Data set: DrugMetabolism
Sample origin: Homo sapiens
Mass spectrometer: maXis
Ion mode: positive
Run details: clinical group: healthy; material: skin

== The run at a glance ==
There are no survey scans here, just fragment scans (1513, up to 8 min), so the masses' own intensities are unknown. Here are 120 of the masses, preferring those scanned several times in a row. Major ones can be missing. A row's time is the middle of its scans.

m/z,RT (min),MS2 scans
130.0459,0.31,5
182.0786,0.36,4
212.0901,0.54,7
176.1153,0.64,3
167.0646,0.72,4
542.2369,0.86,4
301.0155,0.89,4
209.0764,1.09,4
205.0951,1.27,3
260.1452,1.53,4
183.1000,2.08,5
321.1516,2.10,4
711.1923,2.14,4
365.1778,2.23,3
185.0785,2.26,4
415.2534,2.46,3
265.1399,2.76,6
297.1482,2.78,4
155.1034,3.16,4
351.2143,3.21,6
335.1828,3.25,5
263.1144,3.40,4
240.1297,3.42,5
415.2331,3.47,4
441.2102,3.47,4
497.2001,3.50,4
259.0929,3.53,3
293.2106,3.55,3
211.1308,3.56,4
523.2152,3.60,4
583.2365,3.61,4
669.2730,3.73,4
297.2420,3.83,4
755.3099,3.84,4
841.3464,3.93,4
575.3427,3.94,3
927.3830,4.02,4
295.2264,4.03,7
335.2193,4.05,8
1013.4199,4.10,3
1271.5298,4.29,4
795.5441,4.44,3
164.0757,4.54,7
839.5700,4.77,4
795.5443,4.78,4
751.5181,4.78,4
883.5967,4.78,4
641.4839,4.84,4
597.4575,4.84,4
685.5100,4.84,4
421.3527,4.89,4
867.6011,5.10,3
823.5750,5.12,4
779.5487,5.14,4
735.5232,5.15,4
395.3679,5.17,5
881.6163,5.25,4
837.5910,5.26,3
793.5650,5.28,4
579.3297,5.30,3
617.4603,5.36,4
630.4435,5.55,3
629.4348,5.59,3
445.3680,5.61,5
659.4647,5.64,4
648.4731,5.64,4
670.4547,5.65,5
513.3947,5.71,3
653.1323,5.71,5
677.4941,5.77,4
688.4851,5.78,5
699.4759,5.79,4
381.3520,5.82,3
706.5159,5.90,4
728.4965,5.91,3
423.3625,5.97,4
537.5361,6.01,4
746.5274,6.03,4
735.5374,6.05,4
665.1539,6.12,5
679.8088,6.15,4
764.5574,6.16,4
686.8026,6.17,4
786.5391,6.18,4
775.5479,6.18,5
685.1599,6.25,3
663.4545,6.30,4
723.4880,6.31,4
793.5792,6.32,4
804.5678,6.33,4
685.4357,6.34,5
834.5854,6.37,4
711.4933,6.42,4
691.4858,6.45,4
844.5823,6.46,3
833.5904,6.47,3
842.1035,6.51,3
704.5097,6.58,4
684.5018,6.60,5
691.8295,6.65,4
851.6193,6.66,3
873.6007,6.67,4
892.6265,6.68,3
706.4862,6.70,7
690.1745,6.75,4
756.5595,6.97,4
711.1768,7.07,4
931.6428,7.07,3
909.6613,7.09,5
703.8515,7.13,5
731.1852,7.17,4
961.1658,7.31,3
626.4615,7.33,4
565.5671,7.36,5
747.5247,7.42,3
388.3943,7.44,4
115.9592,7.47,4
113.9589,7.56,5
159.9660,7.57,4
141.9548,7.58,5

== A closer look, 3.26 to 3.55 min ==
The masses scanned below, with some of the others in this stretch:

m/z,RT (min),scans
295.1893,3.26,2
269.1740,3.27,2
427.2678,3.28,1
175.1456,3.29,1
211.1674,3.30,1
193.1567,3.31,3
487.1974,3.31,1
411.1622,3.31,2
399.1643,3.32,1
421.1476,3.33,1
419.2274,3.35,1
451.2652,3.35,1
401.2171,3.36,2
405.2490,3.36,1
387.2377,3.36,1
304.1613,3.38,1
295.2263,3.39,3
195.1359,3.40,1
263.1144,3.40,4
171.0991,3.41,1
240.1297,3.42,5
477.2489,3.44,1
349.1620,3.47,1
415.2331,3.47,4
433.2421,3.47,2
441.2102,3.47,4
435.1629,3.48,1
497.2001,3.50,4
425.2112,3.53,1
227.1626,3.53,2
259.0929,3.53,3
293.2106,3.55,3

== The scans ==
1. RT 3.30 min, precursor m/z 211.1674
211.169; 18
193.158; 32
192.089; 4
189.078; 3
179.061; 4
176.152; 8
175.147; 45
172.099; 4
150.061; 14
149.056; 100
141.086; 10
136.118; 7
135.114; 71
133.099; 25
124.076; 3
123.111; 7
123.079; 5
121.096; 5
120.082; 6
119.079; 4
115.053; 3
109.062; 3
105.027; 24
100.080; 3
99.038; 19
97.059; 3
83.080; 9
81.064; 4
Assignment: Ion formula probably C13H23O2+. Some main peaks are unassigned, so the spectrum may be mixed.

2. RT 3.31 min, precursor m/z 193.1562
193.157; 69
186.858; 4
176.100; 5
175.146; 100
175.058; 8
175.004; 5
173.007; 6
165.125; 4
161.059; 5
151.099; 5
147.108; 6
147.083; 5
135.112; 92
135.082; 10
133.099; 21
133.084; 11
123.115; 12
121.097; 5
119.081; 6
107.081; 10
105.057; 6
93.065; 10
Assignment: Composition C13H21O+; not identified further.

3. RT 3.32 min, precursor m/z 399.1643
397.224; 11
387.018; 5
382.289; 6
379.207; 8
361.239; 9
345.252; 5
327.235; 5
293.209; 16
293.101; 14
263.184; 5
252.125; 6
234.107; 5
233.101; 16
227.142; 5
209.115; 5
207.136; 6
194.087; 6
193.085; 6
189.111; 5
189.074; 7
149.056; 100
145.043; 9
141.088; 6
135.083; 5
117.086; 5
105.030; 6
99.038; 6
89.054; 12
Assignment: Composition C19H27O9+; not identified further. This scan alone may not settle the call. Some main peaks are unassigned, so the spectrum may be mixed.

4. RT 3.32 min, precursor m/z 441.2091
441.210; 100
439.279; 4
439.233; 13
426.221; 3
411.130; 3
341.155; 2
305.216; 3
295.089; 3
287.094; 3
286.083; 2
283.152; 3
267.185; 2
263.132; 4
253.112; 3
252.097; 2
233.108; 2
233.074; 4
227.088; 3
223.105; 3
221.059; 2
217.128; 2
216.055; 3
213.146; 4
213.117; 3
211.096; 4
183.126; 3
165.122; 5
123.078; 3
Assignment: Composition C20H34NaO9+; not identified further. This scan alone may not settle the call.

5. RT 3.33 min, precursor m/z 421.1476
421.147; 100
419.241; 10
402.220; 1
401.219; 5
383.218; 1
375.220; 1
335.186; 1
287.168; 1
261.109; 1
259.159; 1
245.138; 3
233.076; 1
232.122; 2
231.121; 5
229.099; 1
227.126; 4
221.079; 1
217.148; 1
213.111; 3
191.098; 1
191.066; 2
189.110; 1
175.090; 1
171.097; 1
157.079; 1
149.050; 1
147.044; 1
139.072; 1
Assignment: Ion formula probably C19H26NaO9+. Another ion of the same compound would help confirm this.

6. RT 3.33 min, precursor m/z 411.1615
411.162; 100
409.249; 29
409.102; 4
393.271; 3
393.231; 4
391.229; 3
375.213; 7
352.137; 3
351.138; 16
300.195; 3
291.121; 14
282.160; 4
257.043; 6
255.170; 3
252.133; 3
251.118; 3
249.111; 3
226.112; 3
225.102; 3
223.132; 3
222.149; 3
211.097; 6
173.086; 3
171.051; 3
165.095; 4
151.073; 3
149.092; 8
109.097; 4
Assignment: Ion formula probably C18H28NaO9+. This scan alone may not settle the call.

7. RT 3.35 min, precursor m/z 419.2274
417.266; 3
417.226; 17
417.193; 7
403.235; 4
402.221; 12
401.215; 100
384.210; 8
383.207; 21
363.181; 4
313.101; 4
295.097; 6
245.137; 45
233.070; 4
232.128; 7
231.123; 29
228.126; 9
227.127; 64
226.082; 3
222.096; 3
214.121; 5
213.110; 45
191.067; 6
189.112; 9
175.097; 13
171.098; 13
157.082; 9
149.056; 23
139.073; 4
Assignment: Ion formula probably C20H35O9+.
Fragment ions:
m/z 175.097 C8H15O4+
m/z 189.112 C9H17O4+
m/z 213.110 C11H17O4+
m/z 227.127 C12H19O4+
m/z 231.123 C11H19O5+
m/z 245.137 C12H21O5+
m/z 383.207 C20H31O7+ (2 H2O lost)
m/z 401.215 C20H33O8+ (H2O lost)

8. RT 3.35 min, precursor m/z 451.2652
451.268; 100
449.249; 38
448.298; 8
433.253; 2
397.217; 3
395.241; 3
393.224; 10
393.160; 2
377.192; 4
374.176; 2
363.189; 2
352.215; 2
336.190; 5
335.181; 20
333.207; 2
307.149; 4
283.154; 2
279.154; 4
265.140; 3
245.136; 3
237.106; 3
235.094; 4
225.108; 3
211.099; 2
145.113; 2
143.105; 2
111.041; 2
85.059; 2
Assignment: Ion formula probably C23H40NaO7+. This spectrum alone may not be enough to confirm it.

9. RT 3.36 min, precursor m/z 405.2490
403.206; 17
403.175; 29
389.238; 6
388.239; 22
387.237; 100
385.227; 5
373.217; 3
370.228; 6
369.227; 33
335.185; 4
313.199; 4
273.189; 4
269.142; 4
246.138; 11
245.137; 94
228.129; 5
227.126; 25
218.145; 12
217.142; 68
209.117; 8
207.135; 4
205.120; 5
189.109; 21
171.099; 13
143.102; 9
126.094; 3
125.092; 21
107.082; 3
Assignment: Ion formula probably C20H37O8+.
Fragment ions:
m/z 171.099 C9H15O3+
m/z 205.120 C13H17O2+
m/z 207.135 C13H19O2+
m/z 209.117 C12H17O3+
m/z 217.142 C11H21O4+
m/z 227.126 C12H19O4+
m/z 245.137 C12H21O5+
m/z 313.199 C17H29O5+ (C3H8O3 lost)
m/z 369.227 C20H33O6+ (2 H2O lost)
m/z 387.237 C20H35O7+ (H2O lost)

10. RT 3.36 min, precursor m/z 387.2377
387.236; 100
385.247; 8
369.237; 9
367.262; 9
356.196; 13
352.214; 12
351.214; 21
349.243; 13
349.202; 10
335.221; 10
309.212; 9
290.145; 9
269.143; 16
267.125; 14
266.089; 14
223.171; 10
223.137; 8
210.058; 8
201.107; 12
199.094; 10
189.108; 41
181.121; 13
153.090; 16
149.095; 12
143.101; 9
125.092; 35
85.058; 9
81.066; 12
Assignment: Composition C20H35O7+; not identified further. Another ion of the same compound would help confirm this.

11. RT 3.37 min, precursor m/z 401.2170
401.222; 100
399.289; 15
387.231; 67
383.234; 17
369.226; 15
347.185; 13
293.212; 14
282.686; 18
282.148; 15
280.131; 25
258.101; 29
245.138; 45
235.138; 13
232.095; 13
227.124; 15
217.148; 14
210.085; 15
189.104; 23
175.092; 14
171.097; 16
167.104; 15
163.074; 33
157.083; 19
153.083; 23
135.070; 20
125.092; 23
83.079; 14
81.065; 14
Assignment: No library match. Formula: undetermined. Neutral losses: 3 H2O to 347.185.

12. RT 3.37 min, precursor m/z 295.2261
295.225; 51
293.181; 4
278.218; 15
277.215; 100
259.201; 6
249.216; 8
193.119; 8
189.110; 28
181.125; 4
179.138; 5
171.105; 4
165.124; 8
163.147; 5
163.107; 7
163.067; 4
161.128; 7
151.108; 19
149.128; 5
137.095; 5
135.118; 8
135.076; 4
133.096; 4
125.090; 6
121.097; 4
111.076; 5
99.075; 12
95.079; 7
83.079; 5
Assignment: C18H31O3+; most likely C18H30O3 as [M+H]+. No structure assigned. Estimated probability 0.87.
Fragment ions:
m/z 135.118 C10H15+
m/z 137.095 C9H13O+
m/z 163.147 C12H19+
m/z 277.215 C18H29O2+ (H2O lost)
m/z 295.225 C18H31O3+ precursor

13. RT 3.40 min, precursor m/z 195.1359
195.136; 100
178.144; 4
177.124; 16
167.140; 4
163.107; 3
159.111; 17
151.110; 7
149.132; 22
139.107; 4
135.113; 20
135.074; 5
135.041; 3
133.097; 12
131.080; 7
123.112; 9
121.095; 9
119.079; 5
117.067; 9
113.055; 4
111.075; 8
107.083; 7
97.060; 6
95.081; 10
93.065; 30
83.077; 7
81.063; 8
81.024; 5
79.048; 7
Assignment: Composition C12H19O2+; not identified further. This scan alone may not settle the call.

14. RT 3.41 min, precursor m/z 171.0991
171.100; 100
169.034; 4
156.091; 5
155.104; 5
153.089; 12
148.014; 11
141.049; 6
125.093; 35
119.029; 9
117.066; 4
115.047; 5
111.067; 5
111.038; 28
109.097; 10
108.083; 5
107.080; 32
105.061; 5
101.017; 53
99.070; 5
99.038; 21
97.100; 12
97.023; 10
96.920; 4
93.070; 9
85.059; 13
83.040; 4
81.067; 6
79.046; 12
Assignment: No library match. Formula: undetermined. Neutral losses: H2O to 153.089, CH2O2 to 125.093. Fragments with one fitting formula: 97.100 C7H13+.

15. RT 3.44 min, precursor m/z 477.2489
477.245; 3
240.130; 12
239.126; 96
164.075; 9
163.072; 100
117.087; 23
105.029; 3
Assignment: Ion formula probably C26H37O8+. This scan alone may not settle the call. Some main peaks are unassigned, so the spectrum may be mixed.

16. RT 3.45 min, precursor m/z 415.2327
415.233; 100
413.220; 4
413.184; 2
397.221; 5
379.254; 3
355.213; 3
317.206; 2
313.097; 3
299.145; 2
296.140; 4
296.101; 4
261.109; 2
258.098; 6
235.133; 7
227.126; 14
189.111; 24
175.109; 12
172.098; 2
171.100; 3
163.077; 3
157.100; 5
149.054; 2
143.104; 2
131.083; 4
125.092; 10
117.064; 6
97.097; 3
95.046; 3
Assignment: Ion formula probably C21H35O8+.
Fragment ions:
m/z 131.083 C10H11+
m/z 143.104 C8H15O2+
m/z 157.100 C12H13+
m/z 171.100 C9H15O3+
m/z 175.109 C12H15O+
m/z 189.111 C9H17O4+
m/z 227.126 C12H19O4+
m/z 235.133 C14H19O3+
m/z 299.145 C15H23O6+
m/z 355.213 C19H31O6+ (C2H4O2 lost)
m/z 397.221 C21H33O7+ (H2O lost)
m/z 415.233 C21H35O8+ precursor

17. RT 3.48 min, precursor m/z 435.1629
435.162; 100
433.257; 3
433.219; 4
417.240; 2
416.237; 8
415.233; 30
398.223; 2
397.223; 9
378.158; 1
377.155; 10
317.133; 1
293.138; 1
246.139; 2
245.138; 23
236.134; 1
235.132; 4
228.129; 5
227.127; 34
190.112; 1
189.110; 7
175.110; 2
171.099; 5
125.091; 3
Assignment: Ion formula probably C20H28NaO9+. This scan alone may not settle the call. Estimated probability 0.75.
Fragment ions:
m/z 189.110 C9H17O4+
m/z 235.132 C14H19O3+
m/z 245.138 C12H21O5+
m/z 435.162 C20H28NaO9+ precursor

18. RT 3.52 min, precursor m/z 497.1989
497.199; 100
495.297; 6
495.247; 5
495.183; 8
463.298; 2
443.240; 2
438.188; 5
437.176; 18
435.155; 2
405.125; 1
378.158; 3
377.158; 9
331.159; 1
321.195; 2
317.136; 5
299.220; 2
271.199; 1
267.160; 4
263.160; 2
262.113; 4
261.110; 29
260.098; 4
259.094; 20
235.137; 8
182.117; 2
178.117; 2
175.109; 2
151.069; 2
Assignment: Ion formula probably C22H34NaO11+. This scan alone may not settle the call. Estimated probability 0.73.
Fragment ions:
m/z 175.109 C10H16NaO+
m/z 263.160 C14H24NaO3+
m/z 267.160 C15H23O4+
m/z 317.136 C16H22NaO5+
m/z 331.159 C12H27O10+
m/z 437.176 C20H30NaO9+ (C2H4O2 lost)
m/z 497.199 C22H34NaO11+ precursor

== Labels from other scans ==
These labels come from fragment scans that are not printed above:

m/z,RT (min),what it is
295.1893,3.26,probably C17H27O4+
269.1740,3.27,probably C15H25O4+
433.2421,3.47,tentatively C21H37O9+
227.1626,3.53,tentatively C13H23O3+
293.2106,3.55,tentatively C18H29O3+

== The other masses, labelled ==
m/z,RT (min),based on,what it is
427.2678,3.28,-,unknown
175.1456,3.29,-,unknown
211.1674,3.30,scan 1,tentatively C13H23O2+ (the spectrum may be mixed)
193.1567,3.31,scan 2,probably C13H21O+
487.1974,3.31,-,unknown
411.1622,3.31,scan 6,tentatively C18H28NaO9+
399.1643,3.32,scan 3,probably C19H27O9+ (the spectrum may be mixed)
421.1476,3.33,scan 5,tentatively C19H26NaO9+
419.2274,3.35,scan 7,tentatively C20H35O9+
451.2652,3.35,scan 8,tentatively C23H40NaO7+
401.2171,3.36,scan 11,unknown
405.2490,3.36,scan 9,tentatively C20H37O8+
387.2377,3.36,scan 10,probably C20H35O7+
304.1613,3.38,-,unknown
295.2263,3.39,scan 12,probably C18H30O3 [M+H]+
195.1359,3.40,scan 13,probably C12H19O2+
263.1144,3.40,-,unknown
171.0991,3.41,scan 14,unknown
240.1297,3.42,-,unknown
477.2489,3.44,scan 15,tentatively C26H37O8+ (the spectrum may be mixed)
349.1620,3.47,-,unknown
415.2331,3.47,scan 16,tentatively C21H35O8+
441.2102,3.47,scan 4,probably C20H34NaO9+
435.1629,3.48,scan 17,tentatively C20H28NaO9+
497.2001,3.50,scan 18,tentatively C22H34NaO11+
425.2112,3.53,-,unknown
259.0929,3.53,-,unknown